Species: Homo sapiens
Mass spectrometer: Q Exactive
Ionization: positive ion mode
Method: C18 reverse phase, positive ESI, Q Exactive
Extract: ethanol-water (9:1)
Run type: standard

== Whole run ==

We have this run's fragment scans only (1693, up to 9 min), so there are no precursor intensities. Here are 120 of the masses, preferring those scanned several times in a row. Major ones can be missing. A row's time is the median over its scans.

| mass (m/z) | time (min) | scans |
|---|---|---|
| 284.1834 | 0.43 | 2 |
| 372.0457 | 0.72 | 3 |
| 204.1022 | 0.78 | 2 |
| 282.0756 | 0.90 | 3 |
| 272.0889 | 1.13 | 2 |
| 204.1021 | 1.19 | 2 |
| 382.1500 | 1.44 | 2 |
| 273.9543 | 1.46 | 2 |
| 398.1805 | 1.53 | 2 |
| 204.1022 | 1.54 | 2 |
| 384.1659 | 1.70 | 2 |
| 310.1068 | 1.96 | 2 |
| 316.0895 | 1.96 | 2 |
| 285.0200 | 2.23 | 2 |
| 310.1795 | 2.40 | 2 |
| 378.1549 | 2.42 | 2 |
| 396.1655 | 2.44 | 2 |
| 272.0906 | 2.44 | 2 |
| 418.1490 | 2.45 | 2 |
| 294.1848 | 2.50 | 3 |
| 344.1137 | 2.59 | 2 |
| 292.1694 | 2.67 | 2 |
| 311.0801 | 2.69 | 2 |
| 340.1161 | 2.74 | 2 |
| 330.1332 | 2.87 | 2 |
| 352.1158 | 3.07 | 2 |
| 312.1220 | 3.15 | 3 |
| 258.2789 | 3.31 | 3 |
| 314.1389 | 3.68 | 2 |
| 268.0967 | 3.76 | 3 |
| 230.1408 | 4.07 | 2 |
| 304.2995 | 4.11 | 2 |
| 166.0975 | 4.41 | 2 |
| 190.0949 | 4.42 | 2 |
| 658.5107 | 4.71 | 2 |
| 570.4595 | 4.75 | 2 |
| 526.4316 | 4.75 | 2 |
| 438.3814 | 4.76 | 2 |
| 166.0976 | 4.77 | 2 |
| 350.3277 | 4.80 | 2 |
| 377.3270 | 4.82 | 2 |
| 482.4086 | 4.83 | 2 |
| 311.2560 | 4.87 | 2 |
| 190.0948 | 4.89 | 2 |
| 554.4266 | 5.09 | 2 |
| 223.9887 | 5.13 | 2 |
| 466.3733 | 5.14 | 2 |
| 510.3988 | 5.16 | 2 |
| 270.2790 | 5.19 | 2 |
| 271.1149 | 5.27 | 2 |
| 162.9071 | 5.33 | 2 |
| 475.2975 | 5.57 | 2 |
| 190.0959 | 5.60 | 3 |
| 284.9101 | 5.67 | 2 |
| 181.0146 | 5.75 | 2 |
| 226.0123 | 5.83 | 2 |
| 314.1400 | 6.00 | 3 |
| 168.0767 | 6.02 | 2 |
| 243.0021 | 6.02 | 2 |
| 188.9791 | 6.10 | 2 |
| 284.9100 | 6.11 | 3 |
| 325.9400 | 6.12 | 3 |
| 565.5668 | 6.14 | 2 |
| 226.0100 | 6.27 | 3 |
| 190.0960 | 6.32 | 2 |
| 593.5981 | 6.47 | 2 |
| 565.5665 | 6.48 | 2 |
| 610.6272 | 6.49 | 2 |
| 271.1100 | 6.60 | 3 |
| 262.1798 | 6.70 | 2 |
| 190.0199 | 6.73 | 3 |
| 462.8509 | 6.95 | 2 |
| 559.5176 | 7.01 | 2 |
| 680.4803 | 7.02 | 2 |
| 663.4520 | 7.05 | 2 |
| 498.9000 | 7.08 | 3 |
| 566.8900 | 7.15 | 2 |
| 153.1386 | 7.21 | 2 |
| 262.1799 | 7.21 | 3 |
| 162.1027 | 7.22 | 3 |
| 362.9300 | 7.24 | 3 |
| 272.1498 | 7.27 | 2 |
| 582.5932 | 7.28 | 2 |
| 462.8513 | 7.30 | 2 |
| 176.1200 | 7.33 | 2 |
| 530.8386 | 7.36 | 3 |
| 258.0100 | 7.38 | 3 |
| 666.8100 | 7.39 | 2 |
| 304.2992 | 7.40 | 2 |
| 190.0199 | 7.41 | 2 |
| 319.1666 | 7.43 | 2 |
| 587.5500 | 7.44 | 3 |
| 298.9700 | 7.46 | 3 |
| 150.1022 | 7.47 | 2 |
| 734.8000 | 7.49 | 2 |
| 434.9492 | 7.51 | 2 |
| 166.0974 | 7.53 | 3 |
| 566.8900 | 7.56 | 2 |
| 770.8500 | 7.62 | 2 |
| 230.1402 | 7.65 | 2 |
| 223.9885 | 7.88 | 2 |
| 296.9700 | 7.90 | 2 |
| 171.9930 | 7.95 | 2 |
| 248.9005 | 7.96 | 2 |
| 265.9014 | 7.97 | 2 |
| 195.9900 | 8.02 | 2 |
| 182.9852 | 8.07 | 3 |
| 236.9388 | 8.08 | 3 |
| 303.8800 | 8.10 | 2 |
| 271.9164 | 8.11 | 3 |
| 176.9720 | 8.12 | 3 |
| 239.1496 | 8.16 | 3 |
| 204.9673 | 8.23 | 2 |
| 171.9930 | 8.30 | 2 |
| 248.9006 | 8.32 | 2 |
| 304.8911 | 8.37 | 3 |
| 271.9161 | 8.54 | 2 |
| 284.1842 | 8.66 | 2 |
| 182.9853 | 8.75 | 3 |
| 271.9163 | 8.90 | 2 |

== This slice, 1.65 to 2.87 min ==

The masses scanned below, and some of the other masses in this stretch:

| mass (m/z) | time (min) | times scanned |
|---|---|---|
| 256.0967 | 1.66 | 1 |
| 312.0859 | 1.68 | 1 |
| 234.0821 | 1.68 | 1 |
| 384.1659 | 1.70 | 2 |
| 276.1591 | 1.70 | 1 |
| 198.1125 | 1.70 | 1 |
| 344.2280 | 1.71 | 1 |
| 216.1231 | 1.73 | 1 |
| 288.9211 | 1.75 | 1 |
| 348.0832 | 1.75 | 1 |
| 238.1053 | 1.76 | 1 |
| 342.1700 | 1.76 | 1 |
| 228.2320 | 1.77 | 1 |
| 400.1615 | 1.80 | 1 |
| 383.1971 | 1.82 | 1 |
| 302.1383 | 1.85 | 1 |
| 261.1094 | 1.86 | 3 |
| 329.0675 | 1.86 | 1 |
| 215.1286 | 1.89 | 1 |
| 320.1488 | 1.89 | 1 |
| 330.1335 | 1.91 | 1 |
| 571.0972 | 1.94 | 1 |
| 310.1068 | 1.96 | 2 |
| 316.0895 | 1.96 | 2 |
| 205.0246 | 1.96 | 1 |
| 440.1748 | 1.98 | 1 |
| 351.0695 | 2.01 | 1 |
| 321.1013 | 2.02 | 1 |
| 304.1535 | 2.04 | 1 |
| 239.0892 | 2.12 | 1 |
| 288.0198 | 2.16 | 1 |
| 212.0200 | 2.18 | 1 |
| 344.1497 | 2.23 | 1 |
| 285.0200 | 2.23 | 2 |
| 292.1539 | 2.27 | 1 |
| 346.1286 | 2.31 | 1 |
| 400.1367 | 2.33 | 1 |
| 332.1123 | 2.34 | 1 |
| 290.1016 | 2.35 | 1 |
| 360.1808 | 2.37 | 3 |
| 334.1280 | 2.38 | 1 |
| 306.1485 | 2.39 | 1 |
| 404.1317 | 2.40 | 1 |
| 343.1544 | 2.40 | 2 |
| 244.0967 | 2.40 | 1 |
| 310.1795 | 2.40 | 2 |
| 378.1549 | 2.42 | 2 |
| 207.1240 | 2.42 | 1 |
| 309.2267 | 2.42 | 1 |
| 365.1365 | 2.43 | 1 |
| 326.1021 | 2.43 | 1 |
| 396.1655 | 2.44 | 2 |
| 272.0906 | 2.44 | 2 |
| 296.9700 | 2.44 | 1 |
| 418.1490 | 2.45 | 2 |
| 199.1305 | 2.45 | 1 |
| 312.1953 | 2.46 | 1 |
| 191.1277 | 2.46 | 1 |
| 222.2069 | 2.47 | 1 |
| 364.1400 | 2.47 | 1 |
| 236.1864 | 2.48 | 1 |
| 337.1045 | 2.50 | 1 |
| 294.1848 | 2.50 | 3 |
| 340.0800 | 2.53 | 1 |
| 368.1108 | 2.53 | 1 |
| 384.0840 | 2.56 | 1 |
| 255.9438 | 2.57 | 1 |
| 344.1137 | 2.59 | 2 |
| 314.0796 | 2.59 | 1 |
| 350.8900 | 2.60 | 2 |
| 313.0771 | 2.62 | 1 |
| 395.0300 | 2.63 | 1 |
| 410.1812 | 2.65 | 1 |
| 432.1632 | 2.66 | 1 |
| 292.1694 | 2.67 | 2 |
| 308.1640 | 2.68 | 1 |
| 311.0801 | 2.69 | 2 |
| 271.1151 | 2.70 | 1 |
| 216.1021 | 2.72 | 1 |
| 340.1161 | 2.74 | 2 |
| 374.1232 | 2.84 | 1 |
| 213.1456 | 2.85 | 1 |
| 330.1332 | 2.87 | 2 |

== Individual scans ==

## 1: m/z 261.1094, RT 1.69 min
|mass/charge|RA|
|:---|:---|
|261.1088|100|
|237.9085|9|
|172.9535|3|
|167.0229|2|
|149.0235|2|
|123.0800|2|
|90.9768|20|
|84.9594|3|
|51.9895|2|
Ion formula probably C13H18NaO4+. This ion alone may not settle the call.

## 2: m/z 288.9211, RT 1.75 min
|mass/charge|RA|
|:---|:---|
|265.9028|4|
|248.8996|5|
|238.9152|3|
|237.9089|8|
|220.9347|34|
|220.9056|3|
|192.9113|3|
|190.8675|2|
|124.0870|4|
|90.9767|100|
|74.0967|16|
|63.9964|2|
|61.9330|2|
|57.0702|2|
Likely inorganic or metal-containing ion. (p = 0.80)

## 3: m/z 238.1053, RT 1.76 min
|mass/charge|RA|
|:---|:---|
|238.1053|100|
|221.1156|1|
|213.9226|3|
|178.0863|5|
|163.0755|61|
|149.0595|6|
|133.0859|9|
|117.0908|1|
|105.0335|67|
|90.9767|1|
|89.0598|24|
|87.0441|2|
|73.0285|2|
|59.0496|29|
Small ions: 89.0598 C4H9O2+, 59.0496 C3H7O+. Possible markers: 89.0598 (polyethylene glycol unit).

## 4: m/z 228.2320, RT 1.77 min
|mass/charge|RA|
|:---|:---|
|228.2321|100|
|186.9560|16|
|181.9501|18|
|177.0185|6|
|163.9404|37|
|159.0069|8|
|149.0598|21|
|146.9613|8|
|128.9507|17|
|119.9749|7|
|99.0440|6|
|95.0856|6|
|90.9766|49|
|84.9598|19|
Ion formula probably C14H30NO+. This scan alone may not settle the call. Some main peaks are unassigned, so the spectrum may be mixed.

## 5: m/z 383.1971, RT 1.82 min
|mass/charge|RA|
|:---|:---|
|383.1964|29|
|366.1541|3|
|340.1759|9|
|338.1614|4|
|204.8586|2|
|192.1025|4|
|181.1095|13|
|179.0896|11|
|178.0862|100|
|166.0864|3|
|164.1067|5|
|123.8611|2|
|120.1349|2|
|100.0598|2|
The ion is C22H27N2O4+. This ion alone may not settle the call. (p = 0.94).
Fragment ions:
- m/z 383.1964 C22H27N2O4+ (precursor)
- m/z 192.1025 C11H14NO2+
- m/z 181.1095 C10H15NO2+•
- m/z 178.0862 C10H12NO2+
- m/z 164.1067 C10H14NO+

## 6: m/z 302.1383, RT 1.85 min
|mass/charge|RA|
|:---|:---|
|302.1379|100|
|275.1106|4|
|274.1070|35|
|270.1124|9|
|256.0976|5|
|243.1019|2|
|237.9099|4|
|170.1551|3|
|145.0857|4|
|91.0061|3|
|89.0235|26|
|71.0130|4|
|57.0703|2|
C17H20NO4+ fits the precursor's mass; [M+H]+ of C17H19NO4. Structure not assigned.
Fragment ions:
- m/z 302.1379 C17H20NO4+ (precursor)
- m/z 274.1070 C15H16NO4+
- m/z 270.1124 C16H16NO3+
- m/z 256.0976 C15H14NO3+
- m/z 243.1019 C15H15O3+
- m/z 145.0857 C7H13O3+
- m/z 89.0235 C3H5O3+
- m/z 71.0130 C3H3O2+
- m/z 57.0703 C4H9+

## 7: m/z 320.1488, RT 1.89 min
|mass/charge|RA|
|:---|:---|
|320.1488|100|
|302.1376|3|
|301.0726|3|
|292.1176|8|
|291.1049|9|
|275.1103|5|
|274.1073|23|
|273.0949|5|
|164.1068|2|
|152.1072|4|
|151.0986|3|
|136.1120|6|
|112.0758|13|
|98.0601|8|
Likely formula C17H21NO5 ([M+H]+, ion C17H22NO5+). (p = 0.91).
Fragment ions:
- m/z 320.1488 C17H22NO5+ (precursor)
- m/z 302.1376 C17H20NO4+
- m/z 292.1176 C15H18NO5+
- m/z 274.1073 C15H16NO4+
- m/z 164.1068 C10H14NO+
- m/z 152.1072 C9H14NO+
- m/z 151.0986 C9H13NO+•
- m/z 136.1120 C9H14N+
- m/z 112.0758 C6H10NO+
- m/z 98.0601 C5H8NO+

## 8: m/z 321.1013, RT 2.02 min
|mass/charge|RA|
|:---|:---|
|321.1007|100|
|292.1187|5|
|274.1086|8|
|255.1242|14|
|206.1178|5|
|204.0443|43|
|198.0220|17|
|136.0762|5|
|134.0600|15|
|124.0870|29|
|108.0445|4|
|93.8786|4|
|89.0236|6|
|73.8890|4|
C14H16N4O3S, [M+H]+: N4-Acetylsulfamethazine or an isomer (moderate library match). Cc1cc(C)nc(NS(=O)(=O)c2ccc(N=C(C)O)cc2)n1.
Fragment ions:
- m/z 321.1007 C14H17N4O3S+ (precursor)
- m/z 255.1242 C14H15N4O+
- m/z 204.0443 C6H10N3O3S+
- m/z 198.0220 C8H8NO3S+
- m/z 136.0762 C8H10NO+
- m/z 134.0600 C8H8NO+
- m/z 124.0870 C6H10N3+

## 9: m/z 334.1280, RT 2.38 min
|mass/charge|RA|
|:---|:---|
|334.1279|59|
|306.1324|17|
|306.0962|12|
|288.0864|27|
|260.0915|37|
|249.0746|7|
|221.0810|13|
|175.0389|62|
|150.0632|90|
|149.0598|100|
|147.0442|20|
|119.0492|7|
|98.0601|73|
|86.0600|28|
Likely formula C17H19NO6 ([M+H]+, ion C17H20NO6+). (p = 0.91).
Fragment ions:
- m/z 334.1279 C17H20NO6+ (precursor)
- m/z 306.1324 C16H20NO5+
- m/z 306.0962 C15H16NO6+
- m/z 288.0864 C15H14NO5+
- m/z 260.0915 C14H14NO4+
- m/z 249.0746 C13H13O5+
- m/z 221.0810 C12H13O4+
- m/z 175.0389 C10H7O3+
- m/z 149.0598 C9H9O2+
- m/z 147.0442 C9H7O2+
- m/z 119.0492 C8H7O+
- m/z 98.0601 C5H8NO+
- m/z 86.0600 C4H8NO+

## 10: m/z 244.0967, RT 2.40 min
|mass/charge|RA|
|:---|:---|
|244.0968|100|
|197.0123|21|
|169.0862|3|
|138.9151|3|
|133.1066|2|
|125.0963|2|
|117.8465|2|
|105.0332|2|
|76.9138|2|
Ion formula probably C14H14NO3+. This ion alone may not settle the call.

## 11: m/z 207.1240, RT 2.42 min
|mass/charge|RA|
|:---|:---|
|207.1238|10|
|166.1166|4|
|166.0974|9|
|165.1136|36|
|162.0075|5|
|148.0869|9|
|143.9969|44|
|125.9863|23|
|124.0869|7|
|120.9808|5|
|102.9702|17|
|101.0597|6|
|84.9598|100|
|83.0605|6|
Ion formula probably C10H15N4O+. This spectrum alone may not be enough to confirm it. Some main peaks are unassigned, so the spectrum may be mixed.

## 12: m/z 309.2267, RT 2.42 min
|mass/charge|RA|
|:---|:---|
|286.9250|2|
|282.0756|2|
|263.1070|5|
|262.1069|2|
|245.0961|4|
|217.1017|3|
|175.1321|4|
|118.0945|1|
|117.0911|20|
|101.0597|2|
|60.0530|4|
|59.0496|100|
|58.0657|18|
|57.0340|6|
Likely formula C15H32O6 ([M+H]+, ion C15H33O6+). This scan alone may not settle the call. (p = 0.92).
Fragment ions:
- m/z 175.1321 C9H19O3+
- m/z 117.0911 C6H13O2+
- m/z 59.0496 C3H7O+
- m/z 57.0340 C3H5O+

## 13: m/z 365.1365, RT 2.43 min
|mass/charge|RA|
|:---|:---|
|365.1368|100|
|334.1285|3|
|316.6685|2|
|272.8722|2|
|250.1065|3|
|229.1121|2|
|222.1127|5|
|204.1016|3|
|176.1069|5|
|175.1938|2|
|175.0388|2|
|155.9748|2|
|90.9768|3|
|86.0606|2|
Ion formula probably C20H22NaO5+. This scan alone may not settle the call.

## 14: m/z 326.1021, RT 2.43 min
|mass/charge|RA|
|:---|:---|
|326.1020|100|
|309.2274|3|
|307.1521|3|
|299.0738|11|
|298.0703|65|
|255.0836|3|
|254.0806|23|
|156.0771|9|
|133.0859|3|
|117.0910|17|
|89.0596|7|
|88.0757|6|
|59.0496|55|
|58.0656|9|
Likely formula C18H15NO5 ([M+H]+, ion C18H16NO5+). (p = 0.78).
Fragment ions:
- m/z 326.1020 C18H16NO5+ (precursor)
- m/z 298.0703 C16H12NO5+
- m/z 254.0806 C15H12NO3+
- m/z 59.0496 C3H7O+
- m/z 58.0656 C3H8N+

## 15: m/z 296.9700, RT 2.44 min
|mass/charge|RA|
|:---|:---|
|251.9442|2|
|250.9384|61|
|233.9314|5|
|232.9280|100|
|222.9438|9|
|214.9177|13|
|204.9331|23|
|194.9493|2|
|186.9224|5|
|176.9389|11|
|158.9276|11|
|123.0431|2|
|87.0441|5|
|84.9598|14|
Likely inorganic or metal-containing ion. (p = 0.80)

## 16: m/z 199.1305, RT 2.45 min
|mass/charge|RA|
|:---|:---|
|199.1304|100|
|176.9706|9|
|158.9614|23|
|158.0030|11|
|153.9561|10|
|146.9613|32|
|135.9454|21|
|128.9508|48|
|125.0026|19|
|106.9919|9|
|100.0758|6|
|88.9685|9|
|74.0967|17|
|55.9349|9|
Small ions: 74.0967 C4H12N+.

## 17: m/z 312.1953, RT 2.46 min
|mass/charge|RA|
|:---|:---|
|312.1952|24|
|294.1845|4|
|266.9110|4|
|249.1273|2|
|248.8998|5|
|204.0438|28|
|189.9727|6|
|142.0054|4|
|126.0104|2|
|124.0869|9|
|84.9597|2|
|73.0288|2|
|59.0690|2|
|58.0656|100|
Likely formula C20H25NO2 ([M+H]+, ion C20H26NO2+). (p = 0.86).
Fragment ions:
- m/z 312.1952 C20H26NO2+ (precursor)
- m/z 294.1845 C20H24NO+
- m/z 58.0656 C3H8N+

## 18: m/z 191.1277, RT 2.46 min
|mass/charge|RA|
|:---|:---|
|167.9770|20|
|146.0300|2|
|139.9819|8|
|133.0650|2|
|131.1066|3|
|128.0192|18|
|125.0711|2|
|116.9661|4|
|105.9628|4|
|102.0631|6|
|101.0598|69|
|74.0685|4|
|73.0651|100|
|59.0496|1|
Likely formula C9H18O4 ([M+H]+, ion C9H19O4+). (p = 0.93).
Fragment ions:
- m/z 101.0598 C5H9O2+
- m/z 73.0651 C4H9O+
Possible structures for C9H18O4 [M+H]+ (probability):
- 0.35 1-(1-methoxypropan-2-yloxy)propan-2-yl acetate, COCC(C)OCC(C)OC(C)=O
- 0.65 none of these

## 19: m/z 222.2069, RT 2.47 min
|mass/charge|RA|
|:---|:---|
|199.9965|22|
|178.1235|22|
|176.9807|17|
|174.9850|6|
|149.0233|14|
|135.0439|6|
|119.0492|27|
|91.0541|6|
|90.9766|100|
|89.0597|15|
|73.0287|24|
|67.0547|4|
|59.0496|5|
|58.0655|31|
No confident match or formula.

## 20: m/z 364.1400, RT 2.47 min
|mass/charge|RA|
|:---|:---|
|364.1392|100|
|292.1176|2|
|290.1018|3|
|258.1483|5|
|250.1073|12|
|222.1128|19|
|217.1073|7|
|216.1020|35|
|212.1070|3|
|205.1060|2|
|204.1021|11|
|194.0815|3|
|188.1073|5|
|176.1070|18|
The ion is C18H22NO7+. This scan alone may not settle the call. (p = 0.92).
Fragment ions:
- m/z 364.1392 C18H22NO7+ (precursor)
- m/z 292.1176 C15H18NO5+
- m/z 290.1018 C15H16NO5+
- m/z 258.1483 C16H20NO2+
- m/z 250.1073 C13H16NO4+
- m/z 222.1128 C12H16NO3+
- m/z 216.1020 C13H14NO2+
- m/z 212.1070 C14H14NO+
- m/z 204.1021 C12H14NO2+
- m/z 194.0815 C10H12NO3+
- m/z 188.1073 C12H14NO+
- m/z 176.1070 C11H14NO+

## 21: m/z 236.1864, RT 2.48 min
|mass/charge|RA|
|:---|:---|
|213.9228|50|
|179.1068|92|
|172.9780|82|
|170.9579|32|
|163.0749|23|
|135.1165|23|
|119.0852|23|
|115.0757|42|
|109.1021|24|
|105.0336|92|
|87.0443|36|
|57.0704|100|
Small ions: 57.0704 C4H9+.

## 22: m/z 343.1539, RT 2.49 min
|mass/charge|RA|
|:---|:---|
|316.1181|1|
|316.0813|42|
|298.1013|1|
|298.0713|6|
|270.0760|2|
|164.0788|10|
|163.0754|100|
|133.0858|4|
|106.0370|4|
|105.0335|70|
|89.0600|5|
Tentatively Di(propylene glycol) dibenzoate, CC(COCC(C)OC(=O)c1ccccc1)OC(=O)c1ccccc1 (C20H22O5, [M+H]+). (p = 0.59).
Fragment ions:
- m/z 163.0754 C10H11O2+
- m/z 105.0335 C7H5O+
Possible structures for C20H22O5 [M+H]+ (probability):
- 0.59 Di(propylene glycol) dibenzoate, CC(COCC(C)OC(=O)c1ccccc1)OC(=O)c1ccccc1
- 0.11 2-(2-benzoyloxypropoxy)propyl benzoate, CC(COC(=O)c1ccccc1)OCC(C)OC(=O)c1ccccc1
- 0.10 3-(3-benzoyloxypropoxy)propyl benzoate, O=C(OCCCOCCCOC(=O)c1ccccc1)c1ccccc1
- 0.09 2-(1-benzoyloxypropan-2-yloxy)propyl benzoate, CC(COC(=O)c1ccccc1)OC(C)COC(=O)c1ccccc1
- 0.11 none of these

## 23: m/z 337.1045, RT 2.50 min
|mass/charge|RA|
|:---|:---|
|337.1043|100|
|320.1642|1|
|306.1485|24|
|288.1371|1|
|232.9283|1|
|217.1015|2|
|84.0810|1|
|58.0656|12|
Ion formula probably C18H18NaO5+. This scan alone may not settle the call.

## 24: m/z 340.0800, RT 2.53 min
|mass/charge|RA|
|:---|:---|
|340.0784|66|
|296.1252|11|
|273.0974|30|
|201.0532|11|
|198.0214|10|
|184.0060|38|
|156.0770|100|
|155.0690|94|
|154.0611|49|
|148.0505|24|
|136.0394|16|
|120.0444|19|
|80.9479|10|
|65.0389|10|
Likely formula C13H14N4O5S ([M+H]+, ion C13H15N4O5S+). What was isolated is the M+1 isotope of that ion. (p = 0.72)

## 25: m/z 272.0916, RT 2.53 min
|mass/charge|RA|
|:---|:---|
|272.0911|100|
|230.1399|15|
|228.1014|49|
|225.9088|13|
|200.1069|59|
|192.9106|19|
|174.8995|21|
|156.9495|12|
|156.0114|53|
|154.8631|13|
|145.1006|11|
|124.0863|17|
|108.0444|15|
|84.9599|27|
Ion formula probably C15H14NO4+. May be an in-source fragment.

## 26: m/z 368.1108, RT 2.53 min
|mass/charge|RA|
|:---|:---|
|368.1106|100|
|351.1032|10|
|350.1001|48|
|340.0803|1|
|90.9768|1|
Ion formula probably C18H19NNaO6+. This scan alone may not settle the call. (p = 0.70).
Fragment ions:
- m/z 368.1106 C18H19NNaO6+ (precursor)
- m/z 350.1001 C18H17NNaO5+

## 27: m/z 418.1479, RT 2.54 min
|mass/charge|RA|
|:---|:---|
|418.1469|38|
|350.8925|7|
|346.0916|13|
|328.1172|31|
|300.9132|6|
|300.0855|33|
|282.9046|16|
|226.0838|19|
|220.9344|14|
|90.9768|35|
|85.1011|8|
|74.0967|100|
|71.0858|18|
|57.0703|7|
Small ions: 85.1011 C6H13+, 74.0967 C4H12N+, 71.0858 C5H11+, 57.0703 C4H9+.

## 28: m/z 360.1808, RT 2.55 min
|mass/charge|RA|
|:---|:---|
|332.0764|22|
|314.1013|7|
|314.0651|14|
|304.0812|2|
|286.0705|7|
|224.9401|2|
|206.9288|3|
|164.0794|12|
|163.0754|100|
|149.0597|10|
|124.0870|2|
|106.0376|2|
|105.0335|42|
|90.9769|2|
[M+NH4]+ of C20H22O5; a weak lead is Di(propylene glycol) dibenzoate, CC(COCC(C)OC(=O)c1ccccc1)OC(=O)c1ccccc1 or something close to it. This scan alone may not settle the call. (p = 0.62).
Fragment ions:
- m/z 163.0754 C10H11O2+
- m/z 149.0597 C9H9O2+
- m/z 105.0335 C7H5O+
Possible structures for C20H22O5 [M+NH4]+ (probability):
- 0.42 Di(propylene glycol) dibenzoate, CC(COCC(C)OC(=O)c1ccccc1)OC(=O)c1ccccc1
- 0.14 2-(2-benzoyloxypropoxy)propyl benzoate, CC(COC(=O)c1ccccc1)OCC(C)OC(=O)c1ccccc1
- 0.09 2-(1-benzoyloxypropan-2-yloxy)propyl benzoate, CC(COC(=O)c1ccccc1)OC(C)COC(=O)c1ccccc1
- 0.07 3-(3-benzoyloxypropoxy)propyl benzoate, O=C(OCCCOCCCOC(=O)c1ccccc1)c1ccccc1
- 0.28 none of these

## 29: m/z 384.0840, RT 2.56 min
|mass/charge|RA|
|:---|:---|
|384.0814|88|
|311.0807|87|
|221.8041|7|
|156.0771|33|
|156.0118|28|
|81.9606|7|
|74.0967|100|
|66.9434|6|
Formula candidates: C19H18N3O2S2+ 0.51. Top candidate: [M+H]+ of C19H17N3O2S2. Under C19H18N3O2S2+: fragments: 156.0771 C6H10N3O2+, 156.0118 C6H6NO2S+.

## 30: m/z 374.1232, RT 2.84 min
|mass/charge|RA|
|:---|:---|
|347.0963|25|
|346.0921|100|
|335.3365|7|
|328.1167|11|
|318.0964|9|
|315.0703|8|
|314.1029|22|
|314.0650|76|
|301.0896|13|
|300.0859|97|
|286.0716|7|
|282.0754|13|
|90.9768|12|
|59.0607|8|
Likely formula C19H19NO7 ([M+H]+, ion C19H20NO7+). (p = 0.77).
Fragment ions:
- m/z 346.0921 C17H16NO7+
- m/z 328.1167 C18H18NO5+
- m/z 318.0964 C16H16NO6+
- m/z 314.1029 C17H16NO5+
- m/z 314.0650 C16H12NO6+
- m/z 300.0859 C16H14NO5+
- m/z 286.0716 C15H12NO5+
- m/z 282.0754 C16H12NO4+

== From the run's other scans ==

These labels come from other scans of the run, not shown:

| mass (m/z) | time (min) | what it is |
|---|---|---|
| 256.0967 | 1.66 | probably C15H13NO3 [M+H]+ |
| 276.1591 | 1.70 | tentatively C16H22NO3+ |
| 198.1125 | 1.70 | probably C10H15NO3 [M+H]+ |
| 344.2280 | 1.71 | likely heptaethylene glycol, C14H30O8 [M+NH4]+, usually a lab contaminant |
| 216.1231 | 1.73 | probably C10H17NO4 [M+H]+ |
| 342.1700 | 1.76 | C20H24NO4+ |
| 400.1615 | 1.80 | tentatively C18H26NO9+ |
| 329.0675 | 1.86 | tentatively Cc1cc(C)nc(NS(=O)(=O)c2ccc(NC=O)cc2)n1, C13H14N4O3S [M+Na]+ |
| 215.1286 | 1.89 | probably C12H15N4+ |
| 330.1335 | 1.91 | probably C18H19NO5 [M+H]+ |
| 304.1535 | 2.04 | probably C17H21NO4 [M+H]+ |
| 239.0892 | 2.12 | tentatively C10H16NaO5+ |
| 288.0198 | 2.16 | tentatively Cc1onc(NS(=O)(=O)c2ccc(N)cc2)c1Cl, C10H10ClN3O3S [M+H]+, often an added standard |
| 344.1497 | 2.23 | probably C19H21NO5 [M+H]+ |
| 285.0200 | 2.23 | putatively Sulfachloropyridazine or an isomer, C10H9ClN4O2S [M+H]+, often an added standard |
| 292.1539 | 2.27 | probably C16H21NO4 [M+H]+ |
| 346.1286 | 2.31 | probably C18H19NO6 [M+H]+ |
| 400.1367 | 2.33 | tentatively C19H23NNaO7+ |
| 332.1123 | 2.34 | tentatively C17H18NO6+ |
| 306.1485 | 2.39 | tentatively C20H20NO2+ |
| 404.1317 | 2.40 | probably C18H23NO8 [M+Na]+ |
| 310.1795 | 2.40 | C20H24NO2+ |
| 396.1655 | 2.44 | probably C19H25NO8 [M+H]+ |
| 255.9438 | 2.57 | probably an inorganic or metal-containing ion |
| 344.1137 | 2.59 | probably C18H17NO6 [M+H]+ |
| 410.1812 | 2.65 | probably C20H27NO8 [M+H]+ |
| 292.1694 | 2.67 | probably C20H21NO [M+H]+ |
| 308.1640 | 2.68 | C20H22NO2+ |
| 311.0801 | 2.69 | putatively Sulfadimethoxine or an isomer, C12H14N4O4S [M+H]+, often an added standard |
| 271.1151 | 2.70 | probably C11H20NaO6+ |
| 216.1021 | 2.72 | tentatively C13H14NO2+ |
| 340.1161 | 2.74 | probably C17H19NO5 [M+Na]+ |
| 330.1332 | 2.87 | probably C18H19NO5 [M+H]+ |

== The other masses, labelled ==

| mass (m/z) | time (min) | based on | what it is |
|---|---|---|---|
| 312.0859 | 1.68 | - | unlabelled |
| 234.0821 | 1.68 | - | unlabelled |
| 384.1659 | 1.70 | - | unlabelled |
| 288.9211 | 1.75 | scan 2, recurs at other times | probably an inorganic or metal-containing ion (perhaps background, or a peak's tail) |
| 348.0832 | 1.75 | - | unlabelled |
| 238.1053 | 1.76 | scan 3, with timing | probably [M+Na]+ of the molecule that gives 216.1231 (C10H17NO4) |
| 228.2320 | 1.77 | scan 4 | tentatively C14H30NO+ (the spectrum may be mixed) |
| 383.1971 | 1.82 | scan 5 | probably C22H27N2O4+ |
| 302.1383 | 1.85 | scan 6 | probably C17H19NO4 [M+H]+ |
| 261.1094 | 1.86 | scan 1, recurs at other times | tentatively C13H18NaO4+ (perhaps background, or a peak's tail) |
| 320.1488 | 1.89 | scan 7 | probably C17H21NO5 [M+H]+ |
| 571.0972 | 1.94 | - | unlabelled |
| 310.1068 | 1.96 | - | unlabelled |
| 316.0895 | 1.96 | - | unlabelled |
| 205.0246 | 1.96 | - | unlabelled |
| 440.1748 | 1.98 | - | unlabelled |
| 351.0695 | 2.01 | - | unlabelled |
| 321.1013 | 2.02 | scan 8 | tentatively N4-Acetylsulfamethazine or an isomer, C14H16N4O3S [M+H]+ |
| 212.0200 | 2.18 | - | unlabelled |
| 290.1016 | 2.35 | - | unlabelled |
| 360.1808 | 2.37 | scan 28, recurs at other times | tentatively Di(propylene glycol) dibenzoate or an isomer, C20H22O5 [M+NH4]+, usually a lab contaminant (perhaps background, or a peak's tail) |
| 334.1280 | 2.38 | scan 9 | probably C17H19NO6 [M+H]+ |
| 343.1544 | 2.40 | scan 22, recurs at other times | tentatively Di(propylene glycol) dibenzoate, C20H22O5 [M+H]+, usually a lab contaminant (perhaps background, or a peak's tail) |
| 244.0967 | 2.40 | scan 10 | tentatively C14H14NO3+ |
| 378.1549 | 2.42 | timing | probably [M+H-H2O]+ of the molecule that gives 396.1655 (C19H25NO8) |
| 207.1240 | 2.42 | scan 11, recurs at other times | tentatively C10H15N4O+ (the spectrum may be mixed) (perhaps background, or a peak's tail) |
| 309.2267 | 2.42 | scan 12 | probably C15H32O6 [M+H]+ |
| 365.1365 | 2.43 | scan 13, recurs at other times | tentatively C20H22NaO5+ (perhaps background, or a peak's tail) |
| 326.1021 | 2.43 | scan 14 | probably C18H15NO5 [M+H]+ |
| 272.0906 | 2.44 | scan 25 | tentatively C15H14NO4+ |
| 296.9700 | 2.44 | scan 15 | probably an inorganic or metal-containing ion |
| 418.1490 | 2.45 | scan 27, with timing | probably [M+Na]+ of the molecule that gives 396.1655 (C19H25NO8) |
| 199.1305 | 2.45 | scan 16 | unlabelled |
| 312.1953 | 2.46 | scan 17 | probably C20H25NO2 [M+H]+ |
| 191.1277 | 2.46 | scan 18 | probably C9H18O4 [M+H]+ |
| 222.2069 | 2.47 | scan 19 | unlabelled |
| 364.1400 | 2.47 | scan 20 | probably C18H22NO7+ |
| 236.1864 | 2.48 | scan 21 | unlabelled |
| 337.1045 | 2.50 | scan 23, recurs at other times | tentatively C18H18NaO5+ (perhaps background, or a peak's tail) |
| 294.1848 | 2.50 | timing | probably [M+H-H2O]+ of the molecule that gives 312.1953 (C20H25NO2) |
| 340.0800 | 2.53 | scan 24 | perhaps an isotope peak of C13H15N4O5S+ |
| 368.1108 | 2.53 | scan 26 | tentatively C18H19NNaO6+ |
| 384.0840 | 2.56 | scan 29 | unlabelled |
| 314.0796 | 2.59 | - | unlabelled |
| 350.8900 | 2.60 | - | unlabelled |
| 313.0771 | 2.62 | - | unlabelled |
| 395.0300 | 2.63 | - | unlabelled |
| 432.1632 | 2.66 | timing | probably [M+Na]+ of the molecule that gives 410.1812 (C20H27NO8) |
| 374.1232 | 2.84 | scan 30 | probably C19H19NO7 [M+H]+ |
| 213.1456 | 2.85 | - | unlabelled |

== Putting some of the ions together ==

- At 1.73 min, 2 masses probably come from one molecule, C10H17NO4: 216.1231 [M+H]+ and 238.1053 [M+Na]+.
- At 2.44 min, 3 masses probably come from one molecule, C19H25NO8: 396.1655 [M+H]+, 418.1490 [M+Na]+ and 378.1549 [M+H-H2O]+.
- At 2.46 min, 2 masses probably come from one molecule, C20H25NO2: 312.1953 [M+H]+ and 294.1848 [M+H-H2O]+.
- At 2.65 min, 2 masses probably come from one molecule, C20H27NO8: 410.1812 [M+H]+ and 432.1632 [M+Na]+.